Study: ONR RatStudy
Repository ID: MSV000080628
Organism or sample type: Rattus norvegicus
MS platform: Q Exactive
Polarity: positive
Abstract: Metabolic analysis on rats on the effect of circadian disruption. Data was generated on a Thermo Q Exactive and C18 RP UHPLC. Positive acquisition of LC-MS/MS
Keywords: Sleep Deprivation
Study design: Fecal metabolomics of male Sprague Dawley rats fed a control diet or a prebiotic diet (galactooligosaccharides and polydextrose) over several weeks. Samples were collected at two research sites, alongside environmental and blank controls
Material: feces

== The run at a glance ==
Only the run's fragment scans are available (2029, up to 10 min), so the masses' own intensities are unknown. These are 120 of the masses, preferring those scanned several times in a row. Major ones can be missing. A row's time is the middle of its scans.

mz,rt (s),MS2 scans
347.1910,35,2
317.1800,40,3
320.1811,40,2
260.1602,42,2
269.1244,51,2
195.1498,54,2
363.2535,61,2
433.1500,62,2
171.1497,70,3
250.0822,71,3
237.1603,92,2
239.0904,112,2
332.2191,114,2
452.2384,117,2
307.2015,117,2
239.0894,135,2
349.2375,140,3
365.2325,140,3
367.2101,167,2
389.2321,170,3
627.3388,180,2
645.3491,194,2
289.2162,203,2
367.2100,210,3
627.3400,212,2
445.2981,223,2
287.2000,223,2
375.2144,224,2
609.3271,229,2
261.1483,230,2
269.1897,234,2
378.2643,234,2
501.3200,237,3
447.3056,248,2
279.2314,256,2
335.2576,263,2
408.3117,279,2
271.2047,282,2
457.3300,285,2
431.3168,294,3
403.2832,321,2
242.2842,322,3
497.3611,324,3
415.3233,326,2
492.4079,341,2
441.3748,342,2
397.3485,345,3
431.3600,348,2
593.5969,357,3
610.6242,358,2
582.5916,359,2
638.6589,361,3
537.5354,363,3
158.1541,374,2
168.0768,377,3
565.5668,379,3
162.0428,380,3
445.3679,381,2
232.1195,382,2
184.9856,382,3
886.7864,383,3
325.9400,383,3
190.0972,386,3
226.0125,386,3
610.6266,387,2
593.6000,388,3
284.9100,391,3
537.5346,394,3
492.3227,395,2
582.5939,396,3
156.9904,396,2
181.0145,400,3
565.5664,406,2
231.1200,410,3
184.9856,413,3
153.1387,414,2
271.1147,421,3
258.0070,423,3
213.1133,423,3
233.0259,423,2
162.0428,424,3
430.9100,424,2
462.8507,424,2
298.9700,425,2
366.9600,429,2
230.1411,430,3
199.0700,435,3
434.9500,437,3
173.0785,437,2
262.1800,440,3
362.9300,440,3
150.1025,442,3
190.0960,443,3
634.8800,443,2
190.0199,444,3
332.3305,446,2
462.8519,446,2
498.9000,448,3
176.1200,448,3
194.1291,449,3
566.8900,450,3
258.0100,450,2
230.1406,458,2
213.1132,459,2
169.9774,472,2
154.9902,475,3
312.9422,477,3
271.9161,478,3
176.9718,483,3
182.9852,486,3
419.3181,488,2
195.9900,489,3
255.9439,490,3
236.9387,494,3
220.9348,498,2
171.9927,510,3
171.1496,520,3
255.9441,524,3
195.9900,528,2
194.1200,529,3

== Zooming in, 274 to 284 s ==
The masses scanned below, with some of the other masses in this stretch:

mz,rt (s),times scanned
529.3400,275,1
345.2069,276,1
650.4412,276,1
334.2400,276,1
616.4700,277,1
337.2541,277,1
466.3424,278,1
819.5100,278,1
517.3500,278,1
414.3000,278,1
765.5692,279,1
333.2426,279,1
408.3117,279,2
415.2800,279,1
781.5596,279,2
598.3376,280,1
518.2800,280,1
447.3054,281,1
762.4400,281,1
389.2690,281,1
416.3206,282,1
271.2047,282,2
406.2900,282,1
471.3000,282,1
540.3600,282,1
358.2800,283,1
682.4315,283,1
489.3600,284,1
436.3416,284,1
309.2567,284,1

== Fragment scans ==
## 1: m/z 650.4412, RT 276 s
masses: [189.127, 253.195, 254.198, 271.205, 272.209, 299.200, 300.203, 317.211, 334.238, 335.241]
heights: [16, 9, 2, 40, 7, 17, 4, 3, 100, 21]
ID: Ion formula probably C40H60NO6+. Another ion of the same compound would help confirm this. (p = 0.75).
Peak formulas, by exact mass:
- 334.238 = C20H32NO3+
- 299.200 = C20H27O2+
- 271.205 = C19H27O+
- 253.195 = C19H25+
- 189.127 = C13H17O+

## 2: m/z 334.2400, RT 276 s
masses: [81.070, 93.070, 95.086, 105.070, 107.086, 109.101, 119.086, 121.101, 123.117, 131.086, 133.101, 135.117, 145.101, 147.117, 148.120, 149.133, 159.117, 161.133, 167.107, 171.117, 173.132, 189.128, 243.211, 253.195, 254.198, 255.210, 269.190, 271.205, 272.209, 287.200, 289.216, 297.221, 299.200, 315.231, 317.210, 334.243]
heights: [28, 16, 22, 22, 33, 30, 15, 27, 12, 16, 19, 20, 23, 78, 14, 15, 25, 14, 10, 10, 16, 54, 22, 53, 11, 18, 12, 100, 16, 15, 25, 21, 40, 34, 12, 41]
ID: Ion C20H32NO3+, likely [M+NH4]+ of C20H28O3; structure open. (p = 0.83).
Peak formulas, by exact mass:
- 317.210 = C20H29O3+ (loss of NH3)
- 299.200 = C20H27O2+ (loss of H2O + NH3)
- 289.216 = C19H29O2+ (loss of CH3NO)
- 287.200 = C19H27O2+ (loss of CH5NO)
- 271.205 = C19H27O+ (loss of CH5NO2)
- 269.190 = C19H25O+
- 255.210 = C19H27+ (loss of CH5NO3)
- 253.195 = C19H25+
- 243.211 = C18H27+ (loss of C2H5NO3)
- 189.128 = C13H17O+
- 173.132 = C13H17+
- 171.117 = C13H15+
- 167.107 = C10H15O2+
- 161.133 = C12H17+
- 159.117 = C12H15+
- 149.133 = C11H17+
- 147.117 = C11H15+
- 145.101 = C11H13+
- 135.117 = C10H15+
- 133.101 = C10H13+
- 131.086 = C10H11+
- 123.117 = C9H15+
- 121.101 = C9H13+
- 119.086 = C9H11+
- 109.101 = C8H13+
- 107.086 = C8H11+
- 105.070 = C8H9+
- 95.086 = C7H11+
- 93.070 = C7H9+
- 81.070 = C6H9+
Structure candidates for C20H28O3 [M+NH4]+, most likely first:
- 11% CC(C)(O)c1ccc2c(c1)CCC1C(C)(C(=O)O)CCCC21C
- 5% Majusanic acid E, CC(CO)c1ccc2c(c1)CCC1C(C)(C(=O)O)CCCC21C
- 84% not listed

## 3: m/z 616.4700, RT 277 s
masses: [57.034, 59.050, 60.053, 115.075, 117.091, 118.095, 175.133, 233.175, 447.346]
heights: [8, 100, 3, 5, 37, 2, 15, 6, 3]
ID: Ranked ion formulas (unconfirmed): C34H67NO6P+, score 0.75. If right, neutral C34H66NO6P, [M+H]+. Assuming C34H67NO6P+: assigned ions: 175.133 C9H19O3+, 117.091 C6H13O2+, 115.075 C6H11O2+, 59.050 C3H7O+, 57.034 C3H5O+.

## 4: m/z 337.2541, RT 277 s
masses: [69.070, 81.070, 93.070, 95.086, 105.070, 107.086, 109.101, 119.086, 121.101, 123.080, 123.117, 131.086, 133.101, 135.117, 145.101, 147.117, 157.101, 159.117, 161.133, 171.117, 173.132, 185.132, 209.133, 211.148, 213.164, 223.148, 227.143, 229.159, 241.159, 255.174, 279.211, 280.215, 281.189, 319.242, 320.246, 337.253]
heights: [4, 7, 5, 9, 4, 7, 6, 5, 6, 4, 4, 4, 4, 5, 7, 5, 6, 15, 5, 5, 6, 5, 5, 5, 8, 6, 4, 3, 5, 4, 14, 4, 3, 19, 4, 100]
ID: Ion formula probably C24H33O+. A better scan would help confirm this. (p = 0.82).
Peak formulas, by exact mass:
- 337.253 = precursor
- 319.242 = C24H31+ (loss of H2O)
- 281.189 = C20H25O+ (loss of C4H8)
- 279.211 = C21H27+ (loss of C3H6O)
- 255.174 = C18H23O+ (loss of C6H10)
- 241.159 = C17H21O+ (loss of C7H12)
- 229.159 = C16H21O+
- 227.143 = C16H19O+
- 223.148 = C17H19+
- 213.164 = C16H21+
- 211.148 = C16H19+
- 209.133 = C16H17+
- 185.132 = C14H17+
- 173.132 = C13H17+
- 171.117 = C13H15+
- 161.133 = C12H17+
- 159.117 = C12H15+
- 157.101 = C12H13+
- 147.117 = C11H15+
- 145.101 = C11H13+
- 135.117 = C10H15+
- 133.101 = C10H13+
- 131.086 = C10H11+
- 123.117 = C9H15+
- 123.080 = C8H11O+
- 121.101 = C9H13+
- 119.086 = C9H11+
- 109.101 = C8H13+
- 107.086 = C8H11+
- 105.070 = C8H9+
- 95.086 = C7H11+
- 93.070 = C7H9+
- 81.070 = C6H9+
- 69.070 = C5H9+

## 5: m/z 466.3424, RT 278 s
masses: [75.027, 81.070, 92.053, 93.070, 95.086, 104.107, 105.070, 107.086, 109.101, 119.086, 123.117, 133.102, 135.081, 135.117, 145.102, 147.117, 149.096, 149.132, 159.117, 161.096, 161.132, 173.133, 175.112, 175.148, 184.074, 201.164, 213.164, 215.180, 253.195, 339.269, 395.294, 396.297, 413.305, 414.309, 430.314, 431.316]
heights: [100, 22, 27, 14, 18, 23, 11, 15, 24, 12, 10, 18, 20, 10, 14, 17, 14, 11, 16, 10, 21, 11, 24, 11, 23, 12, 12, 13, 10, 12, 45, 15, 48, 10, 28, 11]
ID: Fragments with one fitting formula: 173.133 C13H17+, 161.132 C12H17+, 159.117 C12H15+, 149.132 C11H17+, 147.117 C11H15+, 145.102 C11H13+, 135.117 C10H15+, 133.102 C10H13+, 123.117 C9H15+, 119.086 C9H11+, 109.101 C8H13+, 107.086 C8H11+, 105.070 C8H9+, 104.107 C5H14NO+, 95.086 C7H11+, 93.070 C7H9+, 81.070 C6H9+. Commonly read as 104.107 (choline), though other structures fit.

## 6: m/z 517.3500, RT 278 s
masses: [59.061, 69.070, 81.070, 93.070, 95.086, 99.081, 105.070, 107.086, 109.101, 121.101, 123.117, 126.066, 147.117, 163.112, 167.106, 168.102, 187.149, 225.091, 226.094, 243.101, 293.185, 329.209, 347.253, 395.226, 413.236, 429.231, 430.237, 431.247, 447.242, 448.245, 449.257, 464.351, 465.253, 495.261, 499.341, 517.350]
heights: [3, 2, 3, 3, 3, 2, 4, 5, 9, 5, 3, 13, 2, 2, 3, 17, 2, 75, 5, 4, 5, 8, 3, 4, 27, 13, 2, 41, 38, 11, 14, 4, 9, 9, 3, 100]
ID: Composition C29H50NaO6+; not identified further. A better scan would help confirm this.

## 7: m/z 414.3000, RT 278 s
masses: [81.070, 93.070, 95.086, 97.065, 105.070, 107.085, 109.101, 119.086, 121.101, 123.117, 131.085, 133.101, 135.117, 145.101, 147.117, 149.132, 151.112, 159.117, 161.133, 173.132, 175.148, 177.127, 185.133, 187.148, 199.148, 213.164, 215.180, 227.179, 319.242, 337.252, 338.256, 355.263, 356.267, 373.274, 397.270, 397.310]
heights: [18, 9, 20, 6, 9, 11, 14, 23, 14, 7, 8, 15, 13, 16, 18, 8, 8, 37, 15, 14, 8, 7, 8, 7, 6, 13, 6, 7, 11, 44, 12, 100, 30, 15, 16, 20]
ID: Tentatively Glycoursodeoxycholic acid, CC(CCC(=O)NCC(=O)O)C1CCC2C3C(O)CC4CC(O)CCC4(C)C3CCC12C or a related isomer (C26H43NO5, [M+H-2H2O]+). (p = 0.64). Class: Steroids and steroid derivatives. A better scan would help confirm this.
Peak formulas, by exact mass:
- 373.274 = C24H37O3+ (loss of C2H3N)
- 355.263 = C24H35O2+ (loss of C2H5NO)
- 337.252 = C24H33O+ (loss of C2H7NO2)
- 319.242 = C24H31+
- 227.179 = C17H23+
- 215.180 = C16H23+
- 213.164 = C16H21+
- 199.148 = C15H19+
- 187.148 = C14H19+
- 185.133 = C14H17+
- 177.127 = C12H17O+
- 175.148 = C13H19+
- 173.132 = C13H17+
- 161.133 = C12H17+
- 159.117 = C12H15+
- 151.112 = C10H15O+
- 149.132 = C11H17+
- 147.117 = C11H15+
- 145.101 = C11H13+
- 135.117 = C10H15+
- 133.101 = C10H13+
- 131.085 = C10H11+
- 123.117 = C9H15+
- 121.101 = C9H13+
- 119.086 = C9H11+
- 109.101 = C8H13+
- 107.085 = C8H11+
- 105.070 = C8H9+
- 97.065 = C6H9O+
- 95.086 = C7H11+
- 93.070 = C7H9+
- 81.070 = C6H9+
Structure candidates, most likely first:
- 18% Glycoursodeoxycholic acid, CC(CCC(=O)NCC(=O)O)C1CCC2C3C(O)CC4CC(O)CCC4(C)C3CCC12C as [M+H-2H2O]+
- 8% Glycohyodeoxycholic acid, CC(CCC(=O)NCC(=O)O)C1CCC2C3CC(O)C4CC(O)CCC4(C)C3CCC12C as [M+H-2H2O]+
- 6% CC(CCC(=O)O)C1CCC2C3C(O)CC4CC(OC(=O)CN)CCC4(C)C3CCC12C as [M+H-2H2O]+
- 4% CC(CCC(=O)NCC(=O)O)C1CCC2C3CC=C4CC(O)CCC4(C)C3CCC12C as [M+H-H2O]+
- 64% not listed

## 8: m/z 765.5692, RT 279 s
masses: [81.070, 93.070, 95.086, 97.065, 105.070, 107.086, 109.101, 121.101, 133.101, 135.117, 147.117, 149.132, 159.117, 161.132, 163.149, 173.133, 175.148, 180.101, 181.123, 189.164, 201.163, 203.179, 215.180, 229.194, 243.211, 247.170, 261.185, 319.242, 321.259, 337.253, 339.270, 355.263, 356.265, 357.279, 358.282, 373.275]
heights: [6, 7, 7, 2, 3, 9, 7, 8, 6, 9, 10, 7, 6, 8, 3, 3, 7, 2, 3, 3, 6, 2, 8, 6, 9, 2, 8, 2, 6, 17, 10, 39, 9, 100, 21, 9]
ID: Tentatively CC(CCC(=O)OC1CCC2(C)C(C1)CC(O)C1C2CCC2(C)C(C(C)CCC(=O)O)CCC12)C1CCC2C3C(=O)CC4CC(O)CCC4(C)C3CCC12C or a related isomer (C48H76O7, [M+H]+). (p = 0.51). Class: Steroids and steroid derivatives. A better scan would help confirm this.
Peak formulas, by exact mass:
- 373.275 = C24H37O3+
- 357.279 = C24H37O2+
- 355.263 = C24H35O2+
- 339.270 = C24H35O+
- 337.253 = C24H33O+
- 321.259 = C24H33+
- 261.185 = C17H25O2+
- 243.211 = C18H27+
- 229.194 = C17H25+
- 215.180 = C16H23+
- 201.163 = C15H21+
- 175.148 = C13H19+
- 161.132 = C12H17+
- 159.117 = C12H15+
- 149.132 = C11H17+
- 147.117 = C11H15+
- 135.117 = C10H15+
- 133.101 = C10H13+
- 121.101 = C9H13+
- 109.101 = C8H13+
- 107.086 = C8H11+
- 95.086 = C7H11+
- 93.070 = C7H9+
- 81.070 = C6H9+
Structure candidates, most likely first:
- 22% CC(CCC(=O)OC1CCC2(C)C(C1)CC(O)C1C2CCC2(C)C(C(C)CCC(=O)O)CCC12)C1CCC2C3C(=O)CC4CC(O)CCC4(C)C3CCC12C as [M+H]+
- 7% CC(CCC(=O)O)C1CCC2C3C(O)CC4CC(OC(=O)CCC(C)C5CCC6C7C(O)CC8CC(O)CCC8(C)C7CC(O)C56C)CCC4(C)C3CCC12C as [M+H-H2O]+
- 4% CC(CCC(=O)OC1CCC2(C)C(CCC3C2CC(O)C2(C)C(C(C)CCC(=O)O)CCC32)C1)C1CCC2C3CCC4CC(O)CCC4(C)C3CC(=O)C12C as [M+H]+
- 67% not listed

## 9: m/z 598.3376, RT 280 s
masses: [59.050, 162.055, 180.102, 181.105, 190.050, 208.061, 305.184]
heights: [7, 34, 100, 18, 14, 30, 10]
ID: Fragments with one fitting formula: 59.050 C3H7O+. Ranked ion formulas (unconfirmed): C31H52NO8S+, score 0.11.

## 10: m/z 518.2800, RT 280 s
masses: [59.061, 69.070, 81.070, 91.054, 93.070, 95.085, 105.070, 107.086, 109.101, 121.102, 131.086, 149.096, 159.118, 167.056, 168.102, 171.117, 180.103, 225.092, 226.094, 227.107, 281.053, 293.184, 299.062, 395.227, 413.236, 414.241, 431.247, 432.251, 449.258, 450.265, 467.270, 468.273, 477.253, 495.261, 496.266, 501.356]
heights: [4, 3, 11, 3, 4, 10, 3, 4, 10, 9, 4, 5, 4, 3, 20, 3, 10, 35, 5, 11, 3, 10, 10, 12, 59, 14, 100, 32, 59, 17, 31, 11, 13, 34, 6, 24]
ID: Fragments with one fitting formula: 121.102 C9H13+, 109.101 C8H13+, 95.085 C7H11+, 81.070 C6H9+.

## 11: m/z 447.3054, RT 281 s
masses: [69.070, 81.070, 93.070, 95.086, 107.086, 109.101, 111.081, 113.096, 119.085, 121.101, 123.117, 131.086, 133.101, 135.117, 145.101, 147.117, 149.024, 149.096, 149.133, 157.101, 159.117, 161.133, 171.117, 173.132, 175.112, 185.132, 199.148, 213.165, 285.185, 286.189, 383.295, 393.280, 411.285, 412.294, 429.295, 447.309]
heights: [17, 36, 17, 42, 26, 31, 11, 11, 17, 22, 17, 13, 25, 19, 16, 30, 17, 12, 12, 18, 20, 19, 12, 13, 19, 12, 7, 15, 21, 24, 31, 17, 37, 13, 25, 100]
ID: Losses from the precursor: H2O to 429.295, 2 H2O to 411.285. Ranked ion formulas (unconfirmed): C22H43N2O7+, score 0.55. If right, neutral C22H42N2O7, [M+H]+. Assuming C22H43N2O7+: fragment formulas: 429.295 C22H41N2O6+, 411.285 C22H39N2O5+, 285.185 C19H25O2+, 213.165 C16H21+, 199.148 C15H19+, 185.132 C14H17+, 175.112 C12H15O+, 173.132 C13H17+, 171.117 C13H15+, 161.133 C12H17+, 159.117 C12H15+, 157.101 C12H13+, 149.133 C11H17+, 149.096 C10H13O+, 149.024 C8H5O3+, 147.117 C11H15+, 145.101 C11H13+, 135.117 C10H15+, 133.101 C10H13+, 131.086 C10H11+, 123.117 C9H15+, 121.101 C9H13+, 119.085 C9H11+, 113.096 C7H13O+, 111.081 C7H11O+, 109.101 C8H13+, 107.086 C8H11+, 95.086 C7H11+, 93.070 C7H9+, 81.070 C6H9+, 69.070 C5H9+.

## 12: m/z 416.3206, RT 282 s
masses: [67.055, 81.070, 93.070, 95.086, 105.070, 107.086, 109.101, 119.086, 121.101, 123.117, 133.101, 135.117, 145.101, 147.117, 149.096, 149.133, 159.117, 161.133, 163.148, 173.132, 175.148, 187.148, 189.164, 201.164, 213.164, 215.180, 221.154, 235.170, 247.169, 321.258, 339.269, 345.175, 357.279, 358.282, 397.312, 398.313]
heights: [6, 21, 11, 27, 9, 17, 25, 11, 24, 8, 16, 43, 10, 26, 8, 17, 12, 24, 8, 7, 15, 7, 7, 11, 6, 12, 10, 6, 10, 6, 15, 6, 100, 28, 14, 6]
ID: Fragments with one fitting formula: 173.132 C13H17+, 163.148 C12H19+, 161.133 C12H17+, 159.117 C12H15+, 149.133 C11H17+, 147.117 C11H15+, 145.101 C11H13+, 135.117 C10H15+, 133.101 C10H13+, 123.117 C9H15+, 121.101 C9H13+, 119.086 C9H11+, 109.101 C8H13+, 107.086 C8H11+, 105.070 C8H9+, 95.086 C7H11+, 93.070 C7H9+, 81.070 C6H9+, 67.055 C5H7+.

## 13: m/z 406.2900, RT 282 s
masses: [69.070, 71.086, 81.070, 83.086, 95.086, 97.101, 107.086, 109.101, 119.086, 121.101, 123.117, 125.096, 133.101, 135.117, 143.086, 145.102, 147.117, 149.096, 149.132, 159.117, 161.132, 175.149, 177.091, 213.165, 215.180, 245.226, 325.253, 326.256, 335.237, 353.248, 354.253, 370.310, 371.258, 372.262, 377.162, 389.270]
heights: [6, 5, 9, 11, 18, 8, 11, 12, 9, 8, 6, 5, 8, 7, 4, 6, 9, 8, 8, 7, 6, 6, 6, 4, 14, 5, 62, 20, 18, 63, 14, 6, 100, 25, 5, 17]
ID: Fragments with one fitting formula: 161.132 C12H17+, 159.117 C12H15+, 149.132 C11H17+, 147.117 C11H15+, 145.102 C11H13+, 135.117 C10H15+, 133.101 C10H13+, 123.117 C9H15+, 121.101 C9H13+, 119.086 C9H11+, 109.101 C8H13+, 107.086 C8H11+, 97.101 C7H13+, 95.086 C7H11+, 83.086 C6H11+, 81.070 C6H9+, 71.086 C5H11+, 69.070 C5H9+.

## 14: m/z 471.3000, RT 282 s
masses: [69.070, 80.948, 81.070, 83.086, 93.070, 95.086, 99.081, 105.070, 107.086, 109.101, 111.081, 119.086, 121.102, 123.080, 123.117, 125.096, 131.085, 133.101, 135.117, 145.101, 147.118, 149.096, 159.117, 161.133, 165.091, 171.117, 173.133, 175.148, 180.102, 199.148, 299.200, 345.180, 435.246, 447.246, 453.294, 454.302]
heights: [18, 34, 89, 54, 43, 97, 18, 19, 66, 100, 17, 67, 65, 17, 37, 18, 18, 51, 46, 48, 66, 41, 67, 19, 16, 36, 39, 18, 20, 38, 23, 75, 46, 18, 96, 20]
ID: Fragments with one fitting formula: 173.133 C13H17+, 171.117 C13H15+, 161.133 C12H17+, 159.117 C12H15+, 147.118 C11H15+, 145.101 C11H13+, 135.117 C10H15+, 133.101 C10H13+, 131.085 C10H11+, 123.117 C9H15+, 121.102 C9H13+, 119.086 C9H11+, 109.101 C8H13+, 107.086 C8H11+, 105.070 C8H9+, 95.086 C7H11+, 93.070 C7H9+, 83.086 C6H11+, 81.070 C6H9+, 69.070 C5H9+.

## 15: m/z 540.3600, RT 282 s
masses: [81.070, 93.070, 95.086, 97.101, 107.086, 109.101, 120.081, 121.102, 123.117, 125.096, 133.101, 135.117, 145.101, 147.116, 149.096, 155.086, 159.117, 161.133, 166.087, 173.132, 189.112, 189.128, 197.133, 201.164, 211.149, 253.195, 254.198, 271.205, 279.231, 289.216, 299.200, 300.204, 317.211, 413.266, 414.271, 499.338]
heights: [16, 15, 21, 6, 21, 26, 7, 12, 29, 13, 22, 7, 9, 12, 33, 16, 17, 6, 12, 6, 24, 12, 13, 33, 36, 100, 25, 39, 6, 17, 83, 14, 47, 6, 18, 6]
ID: Fragments with one fitting formula: 161.133 C12H17+, 159.117 C12H15+, 155.086 C12H11+, 147.116 C11H15+, 145.101 C11H13+, 135.117 C10H15+, 133.101 C10H13+, 123.117 C9H15+, 121.102 C9H13+, 120.081 C8H10N+, 109.101 C8H13+, 107.086 C8H11+, 97.101 C7H13+, 95.086 C7H11+, 93.070 C7H9+, 81.070 C6H9+.

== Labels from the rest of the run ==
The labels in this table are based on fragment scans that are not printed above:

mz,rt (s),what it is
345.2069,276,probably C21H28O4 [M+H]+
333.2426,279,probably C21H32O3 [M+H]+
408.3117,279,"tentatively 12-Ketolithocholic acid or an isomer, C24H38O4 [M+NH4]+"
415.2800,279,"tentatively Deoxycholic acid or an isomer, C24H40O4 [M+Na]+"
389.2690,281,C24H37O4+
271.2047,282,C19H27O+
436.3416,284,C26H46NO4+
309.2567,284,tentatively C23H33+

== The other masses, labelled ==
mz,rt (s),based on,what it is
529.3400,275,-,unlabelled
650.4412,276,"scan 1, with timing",probably [2M+NH4]+ of the molecule that gives 334.2400 (C20H28O3)
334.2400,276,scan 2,probably C20H28O3 [M+NH4]+
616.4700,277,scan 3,unlabelled
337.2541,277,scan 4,tentatively C24H33O+
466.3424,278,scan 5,unlabelled
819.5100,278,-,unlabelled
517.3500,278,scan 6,probably C29H50NaO6+
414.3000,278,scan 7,"tentatively Glycoursodeoxycholic acid or an isomer, C26H43NO5 [M+H-2H2O]+"
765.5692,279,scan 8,"tentatively CC(CCC(=O)OC1CCC2(C)C(C1)CC(O)C1C2CCC2(C)C(C(C)CCC(=O)O)CCC12)C1CCC2C3C(=O)CC4CC(O)CCC4(C)C3CCC12C or an isomer, C48H76O7 [M+H]+"
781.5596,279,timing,probably [2M+H]+ of the molecule that gives 408.3117 (tentatively 12-Ketolithocholic acid or an isomer)
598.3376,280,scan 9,unlabelled
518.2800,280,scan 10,unlabelled
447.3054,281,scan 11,unlabelled
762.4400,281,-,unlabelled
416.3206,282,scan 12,unlabelled
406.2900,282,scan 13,unlabelled
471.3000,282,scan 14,unlabelled
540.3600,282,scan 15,unlabelled
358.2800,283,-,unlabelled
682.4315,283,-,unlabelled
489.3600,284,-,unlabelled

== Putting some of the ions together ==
- At 276 s, 2 masses probably come from one molecule, C20H28O3: 334.2400 [M+NH4]+ and 650.4412 [2M+NH4]+.
- At 279 s, 2 masses probably come from one molecule, tentatively 12-Ketolithocholic acid or an isomer (C24H38O4): 408.3117 [M+NH4]+ and 781.5596 [2M+H]+.